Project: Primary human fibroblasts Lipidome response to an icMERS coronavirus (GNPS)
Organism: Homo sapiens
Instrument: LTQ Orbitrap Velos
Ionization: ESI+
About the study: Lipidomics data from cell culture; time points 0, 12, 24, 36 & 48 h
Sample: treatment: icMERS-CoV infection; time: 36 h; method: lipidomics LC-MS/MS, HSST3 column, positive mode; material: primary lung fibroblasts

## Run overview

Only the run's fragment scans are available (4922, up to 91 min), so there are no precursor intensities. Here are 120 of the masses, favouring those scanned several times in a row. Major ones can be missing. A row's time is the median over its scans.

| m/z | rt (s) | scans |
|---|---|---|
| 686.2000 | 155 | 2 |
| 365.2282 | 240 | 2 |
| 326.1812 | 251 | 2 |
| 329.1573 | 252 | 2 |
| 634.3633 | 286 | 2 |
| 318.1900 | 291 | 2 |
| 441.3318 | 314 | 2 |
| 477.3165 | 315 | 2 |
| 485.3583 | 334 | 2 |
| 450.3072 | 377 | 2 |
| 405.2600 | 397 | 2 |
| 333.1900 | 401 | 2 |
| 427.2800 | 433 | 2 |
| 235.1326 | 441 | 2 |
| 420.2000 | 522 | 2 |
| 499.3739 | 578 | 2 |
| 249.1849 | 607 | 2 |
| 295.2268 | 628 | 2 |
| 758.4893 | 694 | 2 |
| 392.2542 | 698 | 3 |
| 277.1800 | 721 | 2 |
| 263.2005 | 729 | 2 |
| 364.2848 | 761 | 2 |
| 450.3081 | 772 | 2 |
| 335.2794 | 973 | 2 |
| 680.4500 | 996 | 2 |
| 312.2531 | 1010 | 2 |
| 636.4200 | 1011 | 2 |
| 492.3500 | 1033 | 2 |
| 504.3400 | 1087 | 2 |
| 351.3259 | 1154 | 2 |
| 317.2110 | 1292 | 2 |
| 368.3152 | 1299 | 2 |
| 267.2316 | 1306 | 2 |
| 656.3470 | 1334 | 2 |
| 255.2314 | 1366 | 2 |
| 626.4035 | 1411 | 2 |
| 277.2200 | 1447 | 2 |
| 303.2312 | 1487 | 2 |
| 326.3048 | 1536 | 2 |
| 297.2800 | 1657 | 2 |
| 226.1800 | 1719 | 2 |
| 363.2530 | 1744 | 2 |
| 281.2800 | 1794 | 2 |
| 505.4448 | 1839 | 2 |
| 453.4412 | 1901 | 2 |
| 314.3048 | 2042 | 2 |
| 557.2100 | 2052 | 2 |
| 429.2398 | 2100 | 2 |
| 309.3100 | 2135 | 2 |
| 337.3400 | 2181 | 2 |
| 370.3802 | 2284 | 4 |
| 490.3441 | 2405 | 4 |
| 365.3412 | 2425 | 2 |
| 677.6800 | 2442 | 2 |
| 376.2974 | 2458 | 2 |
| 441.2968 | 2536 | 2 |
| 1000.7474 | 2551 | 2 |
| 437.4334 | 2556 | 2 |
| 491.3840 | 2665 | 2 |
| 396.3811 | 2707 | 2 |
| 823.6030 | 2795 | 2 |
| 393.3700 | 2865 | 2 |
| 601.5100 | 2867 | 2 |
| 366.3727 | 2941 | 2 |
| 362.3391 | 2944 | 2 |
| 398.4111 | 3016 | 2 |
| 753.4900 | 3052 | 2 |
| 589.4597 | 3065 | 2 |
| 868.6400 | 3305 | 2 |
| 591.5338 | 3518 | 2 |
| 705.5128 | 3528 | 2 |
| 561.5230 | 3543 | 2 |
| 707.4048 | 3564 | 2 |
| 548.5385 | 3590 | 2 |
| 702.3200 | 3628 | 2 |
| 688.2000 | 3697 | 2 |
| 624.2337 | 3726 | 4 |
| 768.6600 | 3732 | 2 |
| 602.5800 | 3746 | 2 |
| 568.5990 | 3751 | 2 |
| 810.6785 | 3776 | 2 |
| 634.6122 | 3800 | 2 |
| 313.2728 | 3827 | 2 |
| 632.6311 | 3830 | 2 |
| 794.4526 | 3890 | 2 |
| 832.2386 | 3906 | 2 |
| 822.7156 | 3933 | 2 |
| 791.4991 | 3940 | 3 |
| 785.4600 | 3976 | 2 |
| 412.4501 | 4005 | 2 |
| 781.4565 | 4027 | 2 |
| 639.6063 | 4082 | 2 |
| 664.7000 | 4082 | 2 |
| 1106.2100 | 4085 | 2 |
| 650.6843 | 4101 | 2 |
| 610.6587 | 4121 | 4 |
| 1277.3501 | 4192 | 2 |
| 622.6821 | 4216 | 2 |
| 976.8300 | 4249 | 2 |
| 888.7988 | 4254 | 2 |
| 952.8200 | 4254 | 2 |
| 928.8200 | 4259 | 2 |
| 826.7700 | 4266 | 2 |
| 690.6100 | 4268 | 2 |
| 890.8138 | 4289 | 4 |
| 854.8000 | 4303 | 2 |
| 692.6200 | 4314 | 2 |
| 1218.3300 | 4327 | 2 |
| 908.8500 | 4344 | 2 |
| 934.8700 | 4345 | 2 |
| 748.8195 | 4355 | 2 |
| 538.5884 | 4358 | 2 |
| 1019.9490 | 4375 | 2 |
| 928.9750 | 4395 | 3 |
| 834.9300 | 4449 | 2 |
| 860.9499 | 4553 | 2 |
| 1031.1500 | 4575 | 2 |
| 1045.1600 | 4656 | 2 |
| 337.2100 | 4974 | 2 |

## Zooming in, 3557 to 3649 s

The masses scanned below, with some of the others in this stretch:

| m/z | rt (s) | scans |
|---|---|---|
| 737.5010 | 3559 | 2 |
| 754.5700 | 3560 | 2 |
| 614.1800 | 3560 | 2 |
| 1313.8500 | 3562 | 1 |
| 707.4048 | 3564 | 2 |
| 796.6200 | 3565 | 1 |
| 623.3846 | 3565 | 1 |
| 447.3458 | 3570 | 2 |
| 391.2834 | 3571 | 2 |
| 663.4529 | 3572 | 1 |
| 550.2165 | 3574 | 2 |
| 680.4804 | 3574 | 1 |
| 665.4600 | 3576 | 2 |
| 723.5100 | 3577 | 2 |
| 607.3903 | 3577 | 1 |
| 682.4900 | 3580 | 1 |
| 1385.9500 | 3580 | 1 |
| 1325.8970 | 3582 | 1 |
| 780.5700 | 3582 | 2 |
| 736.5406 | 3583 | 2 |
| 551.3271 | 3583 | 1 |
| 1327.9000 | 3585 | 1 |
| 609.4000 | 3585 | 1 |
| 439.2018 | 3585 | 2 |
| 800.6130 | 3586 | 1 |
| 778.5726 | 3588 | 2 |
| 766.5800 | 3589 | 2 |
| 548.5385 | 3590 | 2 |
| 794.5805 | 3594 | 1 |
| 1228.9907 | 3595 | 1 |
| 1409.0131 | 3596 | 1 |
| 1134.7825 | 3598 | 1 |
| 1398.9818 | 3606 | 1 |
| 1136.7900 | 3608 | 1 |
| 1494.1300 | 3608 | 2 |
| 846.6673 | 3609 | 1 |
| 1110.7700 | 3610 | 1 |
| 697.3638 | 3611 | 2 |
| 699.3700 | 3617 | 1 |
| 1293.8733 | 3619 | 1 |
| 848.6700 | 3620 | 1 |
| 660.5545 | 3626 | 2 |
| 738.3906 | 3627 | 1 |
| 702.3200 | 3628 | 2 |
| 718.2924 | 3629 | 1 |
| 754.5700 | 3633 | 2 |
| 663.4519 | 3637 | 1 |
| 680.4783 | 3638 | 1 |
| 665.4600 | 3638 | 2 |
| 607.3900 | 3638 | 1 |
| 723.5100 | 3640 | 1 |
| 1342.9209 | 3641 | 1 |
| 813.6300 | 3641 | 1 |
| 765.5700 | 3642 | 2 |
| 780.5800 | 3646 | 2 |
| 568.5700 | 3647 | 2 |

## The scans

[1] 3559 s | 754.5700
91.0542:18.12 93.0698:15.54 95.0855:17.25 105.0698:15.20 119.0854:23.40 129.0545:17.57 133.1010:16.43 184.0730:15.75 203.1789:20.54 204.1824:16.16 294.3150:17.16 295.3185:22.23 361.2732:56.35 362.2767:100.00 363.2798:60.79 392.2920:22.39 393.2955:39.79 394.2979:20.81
Fragments with one fitting formula: 133.1010 C10H13+, 119.0854 C9H11+, 105.0698 C8H9+, 95.0855 C7H11+, 93.0698 C7H9+, 91.0542 C7H7+. Commonly read as 91.0542 (benzyl or tropylium), though other structures fit.

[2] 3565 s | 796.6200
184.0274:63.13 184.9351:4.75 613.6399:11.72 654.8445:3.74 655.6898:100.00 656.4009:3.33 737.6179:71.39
Tentative composition C46H87NO7P+. (p = 0.51).
Assigned peaks: 737.6179 = C45H86O5P+ (loss of CHNO2)

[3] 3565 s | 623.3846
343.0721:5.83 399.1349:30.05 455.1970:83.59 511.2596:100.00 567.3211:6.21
Candidate ion formulas, none certain: C38H56O5P+, score 0.11.

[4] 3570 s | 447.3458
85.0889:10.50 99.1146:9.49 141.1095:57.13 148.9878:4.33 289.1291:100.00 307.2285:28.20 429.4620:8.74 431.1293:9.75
Tentative composition C28H47O4+. Much of the strong signal is not assigned to this ion.

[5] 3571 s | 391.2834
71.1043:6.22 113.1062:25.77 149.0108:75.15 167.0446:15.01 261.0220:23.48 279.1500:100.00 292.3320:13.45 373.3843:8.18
Tentative composition C24H39O4+. A better scan would help confirm this. Much of the strong signal is not assigned to this ion.

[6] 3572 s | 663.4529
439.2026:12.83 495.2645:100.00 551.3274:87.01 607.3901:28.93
[M+H]+ of C42H63O4P; probably Tris(2,4-di-tert-butylphenyl)phosphate, CC(C)(C)c1ccc(OP(=O)(Oc2ccc(C(C)(C)C)cc2C(C)(C)C)Oc2ccc(C(C)(C)C)cc2C(C)(C)C)c(C(C)(C)C)c1 or a near isomer. (p = 0.75). Likely class: Organic phosphoric acids and derivatives.
Assigned peaks: 439.2026 = C26H32O4P+; 495.2645 = C30H40O4P+; 551.3274 = C34H48O4P+; 607.3901 = C38H56O4P+ (loss of C4H8)
Candidates for C42H63O4P [M+H]+, with the chance of each: Tris(2,4-di-tert-butylphenyl)phosphate, CC(C)(C)c1ccc(OP(=O)(Oc2ccc(C(C)(C)C)cc2C(C)(C)C)Oc2ccc(C(C)(C)C)cc2C(C)(C)C)c(C(C)(C)C)c1 (40%); tris(3,5-ditert-butylphenyl) phosphate, CC(C)(C)c1cc(OP(=O)(Oc2cc(C(C)(C)C)cc(C(C)(C)C)c2)Oc2cc(C(C)(C)C)cc(C(C)(C)C)c2)cc(C(C)(C)C)c1 (4%); something else (56%)

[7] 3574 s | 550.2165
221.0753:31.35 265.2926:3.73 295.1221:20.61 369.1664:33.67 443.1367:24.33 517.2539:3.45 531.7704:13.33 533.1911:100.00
Likely siloxane background ion. A better scan would help confirm this. (p = 0.93)

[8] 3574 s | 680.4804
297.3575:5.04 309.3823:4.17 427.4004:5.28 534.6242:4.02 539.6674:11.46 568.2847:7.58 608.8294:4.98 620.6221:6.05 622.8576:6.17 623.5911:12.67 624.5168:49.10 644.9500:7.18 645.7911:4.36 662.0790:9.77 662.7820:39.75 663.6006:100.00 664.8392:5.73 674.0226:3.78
Tentative composition C42H67NO4P+. This ion alone may not settle the call. Much of the strong signal is not assigned to this ion.

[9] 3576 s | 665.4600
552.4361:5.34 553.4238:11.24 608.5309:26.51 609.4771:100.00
Tentative composition C42H64O4P+. The selected precursor is its M+2 isotope peak.

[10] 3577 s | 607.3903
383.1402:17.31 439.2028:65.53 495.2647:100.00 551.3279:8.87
Likely formula C38H55O4P ([M+H]+, ion C38H56O4P+). (p = 0.88).
Assigned peaks: 383.1402 = C22H24O4P+; 439.2028 = C26H32O4P+; 495.2647 = C30H40O4P+; 551.3279 = C34H48O4P+ (loss of C4H8)
Candidates for C38H55O4P [M+H]+, with the chance of each: CC(C)(C)c1ccc(OP(=O)(Oc2ccc(C(C)(C)C)cc2C(C)(C)C)Oc2ccc(C(C)(C)C)cc2C(C)(C)C)cc1 (in silico) (16%); (2-tert-butylphenyl) bis(2,4-ditert-butylphenyl) phosphate, CC(C)(C)c1ccc(OP(=O)(Oc2ccccc2C(C)(C)C)Oc2ccc(C(C)(C)C)cc2C(C)(C)C)c(C(C)(C)C)c1 (4%); something else (80%)

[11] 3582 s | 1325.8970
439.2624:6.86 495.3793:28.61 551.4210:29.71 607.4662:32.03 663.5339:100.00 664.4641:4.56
Tentative composition C84H127O8P2+. This ion alone may not settle the call. Much of the strong signal is not assigned to this ion.

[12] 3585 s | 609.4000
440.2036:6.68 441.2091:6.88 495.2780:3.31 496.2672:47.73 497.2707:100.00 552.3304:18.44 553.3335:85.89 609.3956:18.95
Candidate ion formulas, none certain: C34H57O9+, score 0.23.

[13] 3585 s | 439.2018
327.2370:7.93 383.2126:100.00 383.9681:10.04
Likely formula C26H31O4P ([M+H]+, ion C26H32O4P+). A better scan would help confirm this. (p = 0.73).
Candidates for C26H31O4P [M+H]+, with the chance of each: bis(4-tert-butylphenyl) phenyl phosphate, CC(C)(C)c1ccc(OP(=O)(Oc2ccccc2)Oc2ccc(C(C)(C)C)cc2)cc1 (26%); bis(2-tert-butylphenyl) phenyl phosphate, CC(C)(C)c1ccccc1OP(=O)(Oc1ccccc1)Oc1ccccc1C(C)(C)C (8%); something else (66%)

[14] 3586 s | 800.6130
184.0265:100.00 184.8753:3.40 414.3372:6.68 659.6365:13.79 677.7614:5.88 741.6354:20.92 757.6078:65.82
Tentative composition C45H87NO8P+. A better scan would help confirm this. (p = 0.79).
Assigned peaks: 414.3372 = C27H44NO2+; 659.6365 = C44H83O3+; 757.6078 = C44H86O7P+ (loss of HNCO)

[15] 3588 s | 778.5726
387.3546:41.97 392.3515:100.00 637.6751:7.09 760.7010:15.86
Composition C45H81NO7P+; not identified further. (p = 0.98). Likely class: Glycerophospholipids. A better scan would help confirm this.
Assigned peaks: 392.3515 = C25H46NO2+

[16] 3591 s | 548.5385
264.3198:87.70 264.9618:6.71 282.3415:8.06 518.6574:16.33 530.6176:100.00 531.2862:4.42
Composition C36H70NO2+; not identified further. A better scan would help confirm this. Much of the strong signal is not assigned to this ion.

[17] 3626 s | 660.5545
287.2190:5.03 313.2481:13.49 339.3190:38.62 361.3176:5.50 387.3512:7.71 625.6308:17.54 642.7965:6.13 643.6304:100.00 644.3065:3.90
Composition C41H74NO5+; not identified further. A better scan would help confirm this. Much of the strong signal is not assigned to this ion.

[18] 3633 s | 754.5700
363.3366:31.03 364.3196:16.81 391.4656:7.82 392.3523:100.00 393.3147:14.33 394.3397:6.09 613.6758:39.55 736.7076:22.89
Composition C43H81NO7P+; not identified further. (p = 0.98). Likely class: Glycerophospholipids. A better scan would help confirm this.
Assigned peaks: 364.3196 = C23H42NO2+; 392.3523 = C25H46NO2+

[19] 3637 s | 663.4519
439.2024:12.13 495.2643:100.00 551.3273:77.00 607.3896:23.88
[M+H]+ of C42H63O4P; probably Tris(2,4-di-tert-butylphenyl)phosphate, CC(C)(C)c1ccc(OP(=O)(Oc2ccc(C(C)(C)C)cc2C(C)(C)C)Oc2ccc(C(C)(C)C)cc2C(C)(C)C)c(C(C)(C)C)c1 or a near isomer. (p = 0.75).
Assigned peaks: 439.2024 = C26H32O4P+; 495.2643 = C30H40O4P+; 551.3273 = C34H48O4P+; 607.3896 = C38H56O4P+ (loss of C4H8)
Candidates for C42H63O4P [M+H]+, with the chance of each: Tris(2,4-di-tert-butylphenyl)phosphate, CC(C)(C)c1ccc(OP(=O)(Oc2ccc(C(C)(C)C)cc2C(C)(C)C)Oc2ccc(C(C)(C)C)cc2C(C)(C)C)c(C(C)(C)C)c1 (40%); tris(3,5-ditert-butylphenyl) phosphate, CC(C)(C)c1cc(OP(=O)(Oc2cc(C(C)(C)C)cc(C(C)(C)C)c2)Oc2cc(C(C)(C)C)cc(C(C)(C)C)c2)cc(C(C)(C)C)c1 (4%); something else (56%)

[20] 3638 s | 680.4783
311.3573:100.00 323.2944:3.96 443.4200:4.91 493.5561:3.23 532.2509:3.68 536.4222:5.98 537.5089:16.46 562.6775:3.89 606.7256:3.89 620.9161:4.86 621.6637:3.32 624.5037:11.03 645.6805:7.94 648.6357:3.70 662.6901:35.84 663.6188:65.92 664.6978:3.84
Tentative composition C42H67NO4P+. This ion alone may not settle the call.

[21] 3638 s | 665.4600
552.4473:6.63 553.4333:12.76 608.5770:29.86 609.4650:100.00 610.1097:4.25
Tentative composition C42H64O4P+. The selected precursor is its M+2 isotope peak.

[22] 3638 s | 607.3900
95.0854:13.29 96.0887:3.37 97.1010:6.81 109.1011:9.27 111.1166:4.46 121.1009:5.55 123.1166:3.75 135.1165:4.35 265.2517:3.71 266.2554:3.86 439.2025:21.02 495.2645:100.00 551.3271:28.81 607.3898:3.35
Likely formula C38H55O4P ([M+H]+, ion C38H56O4P+). (p = 0.81).
Assigned peaks: 95.0854 = C7H11+; 97.1010 = C7H13+; 109.1011 = C8H13+; 111.1166 = C8H15+; 121.1009 = C9H13+; 135.1165 = C10H15+; 439.2025 = C26H32O4P+; 495.2645 = C30H40O4P+; 551.3271 = C34H48O4P+ (loss of C4H8); 607.3898 = C38H56O4P+ (precursor)
Candidates for C38H55O4P [M+H]+, with the chance of each: CC(C)(C)c1ccc(OP(=O)(Oc2ccc(C(C)(C)C)cc2C(C)(C)C)Oc2ccc(C(C)(C)C)cc2C(C)(C)C)cc1 (in silico) (15%); (2-tert-butylphenyl) bis(2,4-ditert-butylphenyl) phosphate, CC(C)(C)c1ccc(OP(=O)(Oc2ccccc2C(C)(C)C)Oc2ccc(C(C)(C)C)cc2C(C)(C)C)c(C(C)(C)C)c1 (6%); something else (79%)

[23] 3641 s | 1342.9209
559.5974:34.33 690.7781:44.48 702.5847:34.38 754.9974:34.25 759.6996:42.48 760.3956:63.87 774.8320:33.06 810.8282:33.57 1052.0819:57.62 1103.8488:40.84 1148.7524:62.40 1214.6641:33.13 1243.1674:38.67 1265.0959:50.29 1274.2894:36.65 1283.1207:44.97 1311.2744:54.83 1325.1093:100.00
Composition C84H130NO8P2+; not identified further. This ion alone may not settle the call. Much of the strong signal is not assigned to this ion.

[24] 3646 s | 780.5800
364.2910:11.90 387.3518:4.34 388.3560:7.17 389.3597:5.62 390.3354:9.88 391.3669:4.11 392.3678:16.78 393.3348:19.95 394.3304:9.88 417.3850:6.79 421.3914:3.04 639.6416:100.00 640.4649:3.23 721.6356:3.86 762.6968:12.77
Tentative composition C45H81NO7P+. The selected precursor is its M+2 isotope peak.

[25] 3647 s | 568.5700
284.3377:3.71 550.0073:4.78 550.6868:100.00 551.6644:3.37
Likely inorganic or metal-containing ion. A better scan would help confirm this. (p = 0.77)

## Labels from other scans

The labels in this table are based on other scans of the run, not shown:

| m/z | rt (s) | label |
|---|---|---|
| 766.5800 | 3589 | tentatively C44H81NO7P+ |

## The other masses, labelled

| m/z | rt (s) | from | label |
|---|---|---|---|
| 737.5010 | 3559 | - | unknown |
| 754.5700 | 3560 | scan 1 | unknown |
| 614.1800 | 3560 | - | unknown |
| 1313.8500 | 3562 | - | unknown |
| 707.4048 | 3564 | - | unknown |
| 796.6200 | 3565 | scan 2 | tentatively C46H87NO7P+ |
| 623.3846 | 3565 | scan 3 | unknown |
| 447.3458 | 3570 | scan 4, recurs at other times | tentatively C28H47O4+ (the spectrum may be mixed) (perhaps background, or a peak's tail) |
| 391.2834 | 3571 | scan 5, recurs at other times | tentatively C24H39O4+ (the spectrum may be mixed) (perhaps background, or a peak's tail) |
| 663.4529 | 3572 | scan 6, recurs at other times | likely Tris(2,4-di-tert-butylphenyl)phosphate or an isomer, C42H63O4P [M+H]+, usually a lab contaminant (perhaps background, or a peak's tail) |
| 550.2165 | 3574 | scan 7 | probably a siloxane background ion |
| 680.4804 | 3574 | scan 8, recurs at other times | tentatively C42H67NO4P+ (the spectrum may be mixed) (perhaps background, or a peak's tail) |
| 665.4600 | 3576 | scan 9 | perhaps an isotope peak of C42H64O4P+ |
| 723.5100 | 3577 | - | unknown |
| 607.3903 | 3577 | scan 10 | probably C38H55O4P [M+H]+ |
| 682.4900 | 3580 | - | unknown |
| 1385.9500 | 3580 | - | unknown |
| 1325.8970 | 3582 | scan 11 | tentatively C84H127O8P2+ (the spectrum may be mixed) |
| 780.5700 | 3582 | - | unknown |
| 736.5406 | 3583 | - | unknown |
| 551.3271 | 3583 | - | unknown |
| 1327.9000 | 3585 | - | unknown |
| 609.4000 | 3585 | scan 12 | unknown |
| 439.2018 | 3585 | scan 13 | probably C26H31O4P [M+H]+ |
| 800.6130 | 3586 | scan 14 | tentatively C45H87NO8P+ |
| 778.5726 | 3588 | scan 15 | probably C45H81NO7P+ |
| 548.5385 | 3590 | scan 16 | probably C36H70NO2+ (the spectrum may be mixed) |
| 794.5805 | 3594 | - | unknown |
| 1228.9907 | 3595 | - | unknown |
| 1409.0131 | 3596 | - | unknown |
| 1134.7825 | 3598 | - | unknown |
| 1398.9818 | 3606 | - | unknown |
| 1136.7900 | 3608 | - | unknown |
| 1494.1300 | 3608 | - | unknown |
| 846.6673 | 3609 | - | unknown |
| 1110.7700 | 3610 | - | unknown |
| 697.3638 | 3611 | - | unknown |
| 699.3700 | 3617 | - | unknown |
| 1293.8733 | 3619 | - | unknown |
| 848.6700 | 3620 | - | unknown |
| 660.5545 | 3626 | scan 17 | probably C41H74NO5+ (the spectrum may be mixed) |
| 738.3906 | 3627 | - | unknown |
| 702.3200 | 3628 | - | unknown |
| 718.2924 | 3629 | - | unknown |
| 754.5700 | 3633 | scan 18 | probably C43H81NO7P+ |
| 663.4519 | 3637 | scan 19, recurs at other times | likely Tris(2,4-di-tert-butylphenyl)phosphate or an isomer, C42H63O4P [M+H]+, usually a lab contaminant (perhaps background, or a peak's tail) |
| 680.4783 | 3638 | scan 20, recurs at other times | tentatively C42H67NO4P+ (perhaps background, or a peak's tail) |
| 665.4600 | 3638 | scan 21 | perhaps an isotope peak of C42H64O4P+ |
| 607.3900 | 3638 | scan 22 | probably C38H55O4P [M+H]+ |
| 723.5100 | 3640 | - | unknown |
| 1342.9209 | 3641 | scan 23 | probably C84H130NO8P2+ (the spectrum may be mixed) |
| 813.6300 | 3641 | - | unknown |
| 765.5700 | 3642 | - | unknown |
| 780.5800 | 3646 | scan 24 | perhaps an isotope peak of C45H81NO7P+ |
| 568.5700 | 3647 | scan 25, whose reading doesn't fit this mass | unknown |